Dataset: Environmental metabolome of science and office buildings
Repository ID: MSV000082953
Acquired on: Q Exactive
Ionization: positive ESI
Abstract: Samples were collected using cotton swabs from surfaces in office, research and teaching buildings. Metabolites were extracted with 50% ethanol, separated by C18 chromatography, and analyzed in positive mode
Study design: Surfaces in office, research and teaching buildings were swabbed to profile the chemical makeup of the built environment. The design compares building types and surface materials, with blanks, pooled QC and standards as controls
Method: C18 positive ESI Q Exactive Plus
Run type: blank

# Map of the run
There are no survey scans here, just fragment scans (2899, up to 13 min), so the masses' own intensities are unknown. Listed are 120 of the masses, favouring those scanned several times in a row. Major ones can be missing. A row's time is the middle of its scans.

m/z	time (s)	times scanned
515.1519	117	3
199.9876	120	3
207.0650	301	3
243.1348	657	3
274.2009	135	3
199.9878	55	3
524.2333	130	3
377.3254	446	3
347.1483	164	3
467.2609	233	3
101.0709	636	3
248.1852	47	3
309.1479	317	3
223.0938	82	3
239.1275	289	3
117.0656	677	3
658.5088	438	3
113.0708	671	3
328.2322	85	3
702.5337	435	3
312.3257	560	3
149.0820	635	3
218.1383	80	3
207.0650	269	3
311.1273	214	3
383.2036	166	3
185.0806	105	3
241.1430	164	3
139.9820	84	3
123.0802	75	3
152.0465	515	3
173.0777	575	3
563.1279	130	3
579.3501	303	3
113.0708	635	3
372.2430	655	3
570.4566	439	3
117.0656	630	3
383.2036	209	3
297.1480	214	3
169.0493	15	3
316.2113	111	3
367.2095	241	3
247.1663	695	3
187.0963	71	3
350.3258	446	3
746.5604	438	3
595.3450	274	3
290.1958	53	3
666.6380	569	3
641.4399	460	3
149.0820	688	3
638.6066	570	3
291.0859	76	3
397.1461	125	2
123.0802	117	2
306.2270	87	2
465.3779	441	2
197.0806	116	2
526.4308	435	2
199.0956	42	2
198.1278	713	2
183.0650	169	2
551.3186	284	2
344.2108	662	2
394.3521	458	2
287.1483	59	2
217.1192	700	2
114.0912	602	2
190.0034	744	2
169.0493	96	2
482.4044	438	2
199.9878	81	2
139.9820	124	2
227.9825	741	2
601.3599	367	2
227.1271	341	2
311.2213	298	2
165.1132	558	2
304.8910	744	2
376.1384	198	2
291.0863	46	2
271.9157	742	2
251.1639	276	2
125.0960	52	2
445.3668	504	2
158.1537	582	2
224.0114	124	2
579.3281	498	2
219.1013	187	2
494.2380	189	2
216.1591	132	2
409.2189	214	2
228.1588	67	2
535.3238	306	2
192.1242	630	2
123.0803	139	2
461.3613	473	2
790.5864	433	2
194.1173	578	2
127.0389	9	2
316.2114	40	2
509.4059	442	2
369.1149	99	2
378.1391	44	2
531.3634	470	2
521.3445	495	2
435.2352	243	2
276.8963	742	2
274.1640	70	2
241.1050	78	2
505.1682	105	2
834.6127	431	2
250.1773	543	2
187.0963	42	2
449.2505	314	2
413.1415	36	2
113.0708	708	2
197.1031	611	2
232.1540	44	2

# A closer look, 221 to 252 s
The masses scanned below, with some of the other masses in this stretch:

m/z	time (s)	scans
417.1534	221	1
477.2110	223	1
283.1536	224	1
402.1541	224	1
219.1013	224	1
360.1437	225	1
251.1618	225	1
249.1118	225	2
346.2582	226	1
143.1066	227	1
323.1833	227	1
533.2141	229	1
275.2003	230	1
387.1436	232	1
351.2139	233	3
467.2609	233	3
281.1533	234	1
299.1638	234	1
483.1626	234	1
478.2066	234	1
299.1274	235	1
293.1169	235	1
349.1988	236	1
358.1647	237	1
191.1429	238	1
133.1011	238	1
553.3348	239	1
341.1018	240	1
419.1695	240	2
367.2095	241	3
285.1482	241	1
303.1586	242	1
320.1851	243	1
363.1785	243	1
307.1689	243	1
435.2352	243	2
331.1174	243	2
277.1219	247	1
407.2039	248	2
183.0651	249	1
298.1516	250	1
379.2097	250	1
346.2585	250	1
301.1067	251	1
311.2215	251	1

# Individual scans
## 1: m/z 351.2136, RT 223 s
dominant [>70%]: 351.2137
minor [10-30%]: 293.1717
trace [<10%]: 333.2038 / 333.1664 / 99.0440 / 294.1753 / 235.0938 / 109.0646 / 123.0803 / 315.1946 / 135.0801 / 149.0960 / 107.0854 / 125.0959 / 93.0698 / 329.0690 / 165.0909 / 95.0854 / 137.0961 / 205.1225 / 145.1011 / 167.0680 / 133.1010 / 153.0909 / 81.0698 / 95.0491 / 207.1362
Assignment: Tentative composition C18H32NaO5+. (p = 0.59).
Fragment ions:
  81.0698: C6H9+
  93.0698: C7H9+
  95.0491: C6H7O+
  95.0854: C7H11+
  99.0440: C5H7O2+
  107.0854: C8H11+
  109.0646: C7H9O+
  123.0803: C8H11O+
  125.0959: C8H13O+
  133.1010: C10H13+
  135.0801: C9H11O+
  137.0961: C9H13O+
  145.1011: C11H13+
  149.0960: C10H13O+
  153.0909: C9H13O2+
  165.0909: C10H13O2+
  167.0680: C7H12NaO3+
  207.1362: C11H20NaO2+
  235.0938: C11H16NaO4+
  293.1717: C15H26NaO4+ (C3H6O lost)
  333.2038: C18H30NaO4+ (H2O lost)
  351.2137: C18H32NaO5+ (precursor)

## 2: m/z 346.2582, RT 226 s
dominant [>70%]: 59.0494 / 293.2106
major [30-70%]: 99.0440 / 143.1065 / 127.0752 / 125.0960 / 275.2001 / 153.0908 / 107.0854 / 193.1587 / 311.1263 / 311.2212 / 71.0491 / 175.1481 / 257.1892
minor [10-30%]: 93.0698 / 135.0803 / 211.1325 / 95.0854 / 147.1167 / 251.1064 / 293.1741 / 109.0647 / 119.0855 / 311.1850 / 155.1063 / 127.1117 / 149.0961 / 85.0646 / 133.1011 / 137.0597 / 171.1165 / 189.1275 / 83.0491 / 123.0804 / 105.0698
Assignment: Likely formula C18H32O5 ([M+NH4]+, ion C18H36NO5+). (p = 0.86).
Fragment ions:
  59.0494: C3H7O+
  71.0491: C4H7O+
  83.0491: C5H7O+
  85.0646: C5H9O+
  93.0698: C7H9+
  95.0854: C7H11+
  99.0440: C5H7O2+
  105.0698: C8H9+
  107.0854: C8H11+
  109.0647: C7H9O+
  119.0855: C9H11+
  123.0804: C8H11O+
  125.0960: C8H13O+
  127.0752: C7H11O2+
  127.1117: C8H15O+
  133.1011: C10H13+
  135.0803: C9H11O+
  137.0597: C8H9O2+
  143.1065: C8H15O2+
  147.1167: C11H15+
  149.0961: C10H13O+
  153.0908: C9H13O2+
  155.1063: C9H15O2+
  171.1165: C13H15+
  175.1481: C13H19+
  189.1275: C13H17O+
  257.1892: C18H25O+
  275.2001: C18H27O2+
  293.2106: C18H29O3+ (2 H2O + NH3 lost)
  311.2212: C18H31O4+ (H2O + NH3 lost)

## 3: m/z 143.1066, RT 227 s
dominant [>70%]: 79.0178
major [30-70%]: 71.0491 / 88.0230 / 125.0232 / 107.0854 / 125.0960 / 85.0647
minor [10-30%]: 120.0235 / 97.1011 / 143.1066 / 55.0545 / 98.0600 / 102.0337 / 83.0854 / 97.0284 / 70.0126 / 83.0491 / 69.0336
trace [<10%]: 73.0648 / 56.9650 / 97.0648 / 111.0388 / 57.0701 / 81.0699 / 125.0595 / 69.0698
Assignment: Likely formula C8H14O2 ([M+H]+, ion C8H15O2+).

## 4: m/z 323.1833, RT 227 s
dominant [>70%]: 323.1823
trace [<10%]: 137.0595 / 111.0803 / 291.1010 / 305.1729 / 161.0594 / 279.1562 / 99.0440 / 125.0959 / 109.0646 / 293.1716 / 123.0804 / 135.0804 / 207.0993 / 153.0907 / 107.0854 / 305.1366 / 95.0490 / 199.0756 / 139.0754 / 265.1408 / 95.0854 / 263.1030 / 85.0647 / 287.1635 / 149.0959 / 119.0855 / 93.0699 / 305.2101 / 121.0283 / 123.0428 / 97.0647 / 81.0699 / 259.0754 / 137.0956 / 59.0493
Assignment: Tentative composition C16H28NaO5+. This ion alone may not settle the call. (p = 0.70).
Fragment ions:
  59.0493: C3H7O+
  81.0699: C6H9+
  85.0647: C5H9O+
  93.0699: C7H9+
  95.0490: C6H7O+
  95.0854: C7H11+
  97.0647: C6H9O+
  99.0440: C5H7O2+
  107.0854: C8H11+
  109.0646: C7H9O+
  111.0803: C7H11O+
  119.0855: C9H11+
  121.0283: C7H5O2+
  123.0804: C8H11O+
  125.0959: C8H13O+
  135.0804: C9H11O+
  137.0595: C8H9O2+
  137.0956: C9H13O+
  139.0754: C8H11O2+
  149.0959: C10H13O+
  153.0907: C9H13O2+
  161.0594: C10H9O2+
  207.0993: C10H16NaO3+
  265.1408: C13H22NaO4+ (C3H6O lost)
  279.1562: C14H24NaO4+ (C2H4O lost)
  293.1716: C15H26NaO4+ (CH2O lost)
  323.1823: C16H28NaO5+ (precursor)

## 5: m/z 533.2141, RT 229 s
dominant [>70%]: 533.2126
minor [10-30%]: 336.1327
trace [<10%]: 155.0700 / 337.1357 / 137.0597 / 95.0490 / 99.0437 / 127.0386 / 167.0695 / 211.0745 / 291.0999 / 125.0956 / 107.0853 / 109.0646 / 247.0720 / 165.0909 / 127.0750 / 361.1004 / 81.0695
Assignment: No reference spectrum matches. No formula scored well. Fragments with one fitting formula: 165.0909 C10H13O2+, 155.0700 C8H11O3+, 137.0597 C8H9O2+, 127.0750 C7H11O2+, 127.0386 C6H7O3+, 125.0956 C8H13O+, 109.0646 C7H9O+, 107.0853 C8H11+, 99.0437 C5H7O2+, 95.0490 C6H7O+.

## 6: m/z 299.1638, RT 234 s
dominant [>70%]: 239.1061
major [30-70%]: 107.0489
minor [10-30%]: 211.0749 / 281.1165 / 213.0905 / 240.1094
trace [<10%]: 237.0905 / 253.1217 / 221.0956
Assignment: Composition C19H23O3+; not identified further. (p = 1.00).
Fragment ions:
  107.0489: C7H7O+
  211.0749: C14H11O2+ (C5H12O lost)
  213.0905: C14H13O2+ (C5H10O lost)
  221.0956: C16H13O+
  237.0905: C16H13O2+
  239.1061: C16H15O2+ (C3H8O lost)
  253.1217: C17H17O2+ (C2H6O lost)

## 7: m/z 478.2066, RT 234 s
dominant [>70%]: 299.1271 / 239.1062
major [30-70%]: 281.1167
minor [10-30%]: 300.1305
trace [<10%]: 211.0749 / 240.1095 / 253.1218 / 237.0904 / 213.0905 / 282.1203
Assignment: Likely formula C24H28O9 ([M+NH4]+, ion C24H32NO9+). (p = 0.96).
Fragment ions:
  211.0749: C14H11O2+
  213.0905: C14H13O2+
  237.0904: C16H13O2+
  239.1062: C16H15O2+
  253.1218: C17H17O2+
  281.1167: C18H17O3+
  299.1271: C18H19O4+

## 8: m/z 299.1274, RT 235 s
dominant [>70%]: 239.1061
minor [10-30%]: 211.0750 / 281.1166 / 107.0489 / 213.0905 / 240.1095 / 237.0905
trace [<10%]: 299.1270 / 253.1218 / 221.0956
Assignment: Composition C18H19O4+; not identified further. (p = 1.00).
Fragment ions:
  107.0489: C7H7O+
  211.0750: C14H11O2+ (C4H8O2 lost)
  213.0905: C14H13O2+ (C4H6O2 lost)
  221.0956: C16H13O+ (C2H6O3 lost)
  237.0905: C16H13O2+ (C2H6O2 lost)
  239.1061: C16H15O2+ (C2H4O2 lost)
  253.1218: C17H17O2+ (CH2O2 lost)
  281.1166: C18H17O3+ (H2O lost)
  299.1270: C18H19O4+ (precursor)

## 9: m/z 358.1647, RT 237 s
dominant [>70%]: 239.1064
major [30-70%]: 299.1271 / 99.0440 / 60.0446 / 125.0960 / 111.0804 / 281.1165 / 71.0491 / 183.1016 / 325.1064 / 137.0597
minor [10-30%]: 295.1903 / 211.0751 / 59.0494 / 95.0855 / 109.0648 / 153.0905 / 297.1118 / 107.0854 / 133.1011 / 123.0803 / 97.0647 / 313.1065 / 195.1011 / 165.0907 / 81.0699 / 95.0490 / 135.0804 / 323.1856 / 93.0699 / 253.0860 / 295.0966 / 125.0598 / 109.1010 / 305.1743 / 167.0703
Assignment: Composition C20H24NO5+; not identified further. (p = 0.97).
Fragment ions:
  59.0494: C3H7O+
  71.0491: C4H7O+
  81.0699: C6H9+
  93.0699: C7H9+
  95.0490: C6H7O+
  95.0855: C7H11+
  97.0647: C6H9O+
  99.0440: C5H7O2+
  107.0854: C8H11+
  109.0648: C7H9O+
  109.1010: C8H13+
  111.0804: C7H11O+
  123.0803: C8H11O+
  125.0598: C7H9O2+
  125.0960: C8H13O+
  133.1011: C10H13+
  135.0804: C9H11O+
  137.0597: C8H9O2+
  153.0905: C9H13O2+
  165.0907: C10H13O2+
  167.0703: C9H11O3+
  183.1016: C10H15O3+
  195.1011: C11H15O3+
  211.0751: C14H11O2+
  239.1064: C16H15O2+
  253.0860: C16H13O3+
  281.1165: C18H17O3+ (C2H7NO2 lost)
  295.0966: C18H15O4+
  297.1118: C18H17O4+ (C2H7NO lost)
  299.1271: C18H19O4+ (C2H5NO lost)
  313.1065: C18H17O5+ (C2H7N lost)

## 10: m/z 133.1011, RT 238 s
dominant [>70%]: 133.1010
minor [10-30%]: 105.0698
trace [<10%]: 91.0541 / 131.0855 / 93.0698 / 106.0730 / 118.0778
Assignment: Composition C10H13+; not identified further. (p = 1.00).
Fragment ions:
  91.0541: C7H7+ (C3H6 lost)
  93.0698: C7H9+ (C3H4 lost)
  105.0698: C8H9+ (C2H4 lost)
  133.1010: C10H13+ (precursor)

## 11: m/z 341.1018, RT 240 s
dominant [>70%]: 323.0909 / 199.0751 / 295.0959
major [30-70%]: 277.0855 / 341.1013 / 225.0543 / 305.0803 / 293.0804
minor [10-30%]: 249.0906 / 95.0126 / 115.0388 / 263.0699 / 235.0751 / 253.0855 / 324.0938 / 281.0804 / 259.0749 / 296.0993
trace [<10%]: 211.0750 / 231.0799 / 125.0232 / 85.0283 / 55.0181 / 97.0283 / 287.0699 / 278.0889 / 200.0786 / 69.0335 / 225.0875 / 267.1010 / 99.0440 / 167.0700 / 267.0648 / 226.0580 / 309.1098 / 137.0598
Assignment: Composition C19H17O6+; not identified further. (p = 1.00).
Fragment ions:
  55.0181: C3H3O+
  69.0335: C4H5O+
  85.0283: C4H5O2+
  95.0126: C5H3O2+
  97.0283: C5H5O2+
  99.0440: C5H7O2+
  115.0388: C5H7O3+
  125.0232: C6H5O3+
  137.0598: C8H9O2+
  167.0700: C9H11O3+
  199.0751: C13H11O2+
  211.0750: C14H11O2+
  225.0543: C14H9O3+
  231.0799: C17H11O+
  235.0751: C16H11O2+
  249.0906: C17H13O2+ (C2H4O4 lost)
  253.0855: C16H13O3+ (C3H4O3 lost)
  259.0749: C18H11O2+
  263.0699: C17H11O3+ (C2H6O3 lost)
  267.0648: C16H11O4+ (C3H6O2 lost)
  267.1010: C17H15O3+ (C2H2O3 lost)
  277.0855: C18H13O3+ (CH2O2 + H2O lost)
  281.0804: C17H13O4+ (C2H4O2 lost)
  287.0699: C19H11O3+ (3 H2O lost)
  293.0804: C18H13O4+ (CH4O2 lost)
  295.0959: C18H15O4+ (CH2O2 lost)
  305.0803: C19H13O4+ (2 H2O lost)
  323.0909: C19H15O5+ (H2O lost)
  341.1013: C19H17O6+ (precursor)

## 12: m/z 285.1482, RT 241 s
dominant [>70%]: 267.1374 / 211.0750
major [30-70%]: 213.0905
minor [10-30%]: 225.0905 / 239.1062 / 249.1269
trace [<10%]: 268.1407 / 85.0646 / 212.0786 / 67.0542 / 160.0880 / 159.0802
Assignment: Composition C18H21O3+; not identified further. (p = 0.99).
Fragment ions:
  67.0542: C5H7+
  85.0646: C5H9O+
  159.0802: C11H11O+
  211.0750: C14H11O2+ (C4H10O lost)
  213.0905: C14H13O2+ (C4H8O lost)
  225.0905: C15H13O2+ (C3H8O lost)
  239.1062: C16H15O2+ (C2H6O lost)
  249.1269: C18H17O+ (2 H2O lost)
  267.1374: C18H19O2+ (H2O lost)

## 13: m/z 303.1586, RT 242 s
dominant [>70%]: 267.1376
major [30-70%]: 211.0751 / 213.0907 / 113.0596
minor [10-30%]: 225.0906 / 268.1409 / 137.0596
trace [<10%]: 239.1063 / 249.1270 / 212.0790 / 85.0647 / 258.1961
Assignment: Likely formula C18H22O4 ([M+H]+, ion C18H23O4+). (p = 0.93).
Fragment ions:
  85.0647: C5H9O+
  113.0596: C6H9O2+
  137.0596: C8H9O2+
  213.0907: C14H13O2+ (C4H10O2 lost)
  225.0906: C15H13O2+
  239.1063: C16H15O2+
  249.1270: C18H17O+ (3 H2O lost)
  267.1376: C18H19O2+ (2 H2O lost)

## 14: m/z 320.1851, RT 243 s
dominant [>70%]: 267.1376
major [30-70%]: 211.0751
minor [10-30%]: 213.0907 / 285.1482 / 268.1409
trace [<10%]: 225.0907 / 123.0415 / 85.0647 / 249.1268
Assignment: Appears at about the same time as scan 13, and the two masses fit one molecule, C18H22O4, as [M+H]+ there and [M+NH4]+ here. The ion is then C18H26NO4+.
Fragment ions:
  85.0647: C5H9O+
  225.0907: C15H13O2+
  249.1268: C18H17O+
  267.1376: C18H19O2+ (2 H2O + NH3 lost)
  285.1482: C18H21O3+ (H2O + NH3 lost)

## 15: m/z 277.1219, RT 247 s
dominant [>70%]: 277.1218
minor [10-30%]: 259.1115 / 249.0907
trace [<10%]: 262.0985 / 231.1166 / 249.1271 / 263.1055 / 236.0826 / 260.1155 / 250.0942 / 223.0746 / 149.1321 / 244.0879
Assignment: Composition C19H17O2+; not identified further. (p = 1.00).
Fragment ions:
  223.0746: C15H11O2+ (C4H6 lost)
  231.1166: C18H15+ (CH2O2 lost)
  236.0826: C16H12O2+•
  249.0907: C17H13O2+ (C2H4 lost)
  249.1271: C18H17O+ (CO lost)
  259.1115: C19H15O+ (H2O lost)
  262.0985: C18H14O2+•
  263.1055: C18H15O2+ (CH2 lost)
  277.1218: C19H17O2+ (precursor)

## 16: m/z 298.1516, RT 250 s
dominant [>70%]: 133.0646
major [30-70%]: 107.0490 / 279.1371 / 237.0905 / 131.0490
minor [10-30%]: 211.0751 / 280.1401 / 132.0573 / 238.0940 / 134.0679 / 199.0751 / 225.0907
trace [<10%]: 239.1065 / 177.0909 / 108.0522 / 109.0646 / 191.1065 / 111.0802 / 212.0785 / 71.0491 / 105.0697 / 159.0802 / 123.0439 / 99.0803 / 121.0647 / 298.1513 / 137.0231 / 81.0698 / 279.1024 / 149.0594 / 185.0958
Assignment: Probably not a sample metabolite as such: calcium adduct ion, CaC14H28NOS+. (p = 0.54)

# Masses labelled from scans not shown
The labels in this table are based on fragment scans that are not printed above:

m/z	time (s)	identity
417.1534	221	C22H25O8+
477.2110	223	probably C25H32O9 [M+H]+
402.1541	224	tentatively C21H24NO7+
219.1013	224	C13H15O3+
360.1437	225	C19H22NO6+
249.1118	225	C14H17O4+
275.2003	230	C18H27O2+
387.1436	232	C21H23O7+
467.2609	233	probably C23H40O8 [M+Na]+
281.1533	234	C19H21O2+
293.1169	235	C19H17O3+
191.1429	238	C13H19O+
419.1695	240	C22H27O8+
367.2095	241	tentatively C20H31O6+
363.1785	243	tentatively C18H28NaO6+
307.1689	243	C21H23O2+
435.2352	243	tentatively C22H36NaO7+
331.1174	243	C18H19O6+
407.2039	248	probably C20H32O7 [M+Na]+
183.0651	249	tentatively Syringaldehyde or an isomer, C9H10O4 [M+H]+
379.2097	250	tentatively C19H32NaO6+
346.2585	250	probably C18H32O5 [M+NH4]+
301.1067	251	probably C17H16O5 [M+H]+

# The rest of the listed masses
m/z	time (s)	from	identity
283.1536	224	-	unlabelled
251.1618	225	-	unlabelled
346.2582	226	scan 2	probably C18H32O5 [M+NH4]+
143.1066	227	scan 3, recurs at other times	probably C8H14O2 [M+H]+ (perhaps background, or a peak's tail)
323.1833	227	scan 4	tentatively C16H28NaO5+
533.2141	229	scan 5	unlabelled
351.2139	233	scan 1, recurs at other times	tentatively C18H32NaO5+ (perhaps background, or a peak's tail)
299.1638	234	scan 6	C19H23O3+
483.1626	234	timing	probably [M+Na]+ of the molecule that gives 478.2066 (C24H28O9)
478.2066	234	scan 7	probably C24H28O9 [M+NH4]+
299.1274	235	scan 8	C18H19O4+
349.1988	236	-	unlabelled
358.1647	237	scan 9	C20H24NO5+
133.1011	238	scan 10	C10H13+
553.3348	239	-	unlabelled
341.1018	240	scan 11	C19H17O6+
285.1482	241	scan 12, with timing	probably [M+H-H2O]+ of the molecule that gives 303.1586 (C18H22O4)
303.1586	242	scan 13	probably C18H22O4 [M+H]+
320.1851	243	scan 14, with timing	probably [M+NH4]+ of the molecule that gives 303.1586 (C18H22O4)
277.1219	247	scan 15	C19H17O2+
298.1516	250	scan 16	probably a calcium adduct ion
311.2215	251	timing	probably [M+H-H2O]+ of the molecule that gives 346.2585 (C18H32O5)

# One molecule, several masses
- At 234 s, 2 masses probably come from one molecule, C24H28O9: 478.2066 [M+NH4]+ and 483.1626 [M+Na]+.
- At 242 s, 3 masses probably come from one molecule, C18H22O4: 303.1586 [M+H]+, 320.1851 [M+NH4]+ and 285.1482 [M+H-H2O]+.
- At 250 s, 2 masses probably come from one molecule, C18H32O5: 346.2585 [M+NH4]+ and 311.2215 [M+H-H2O]+.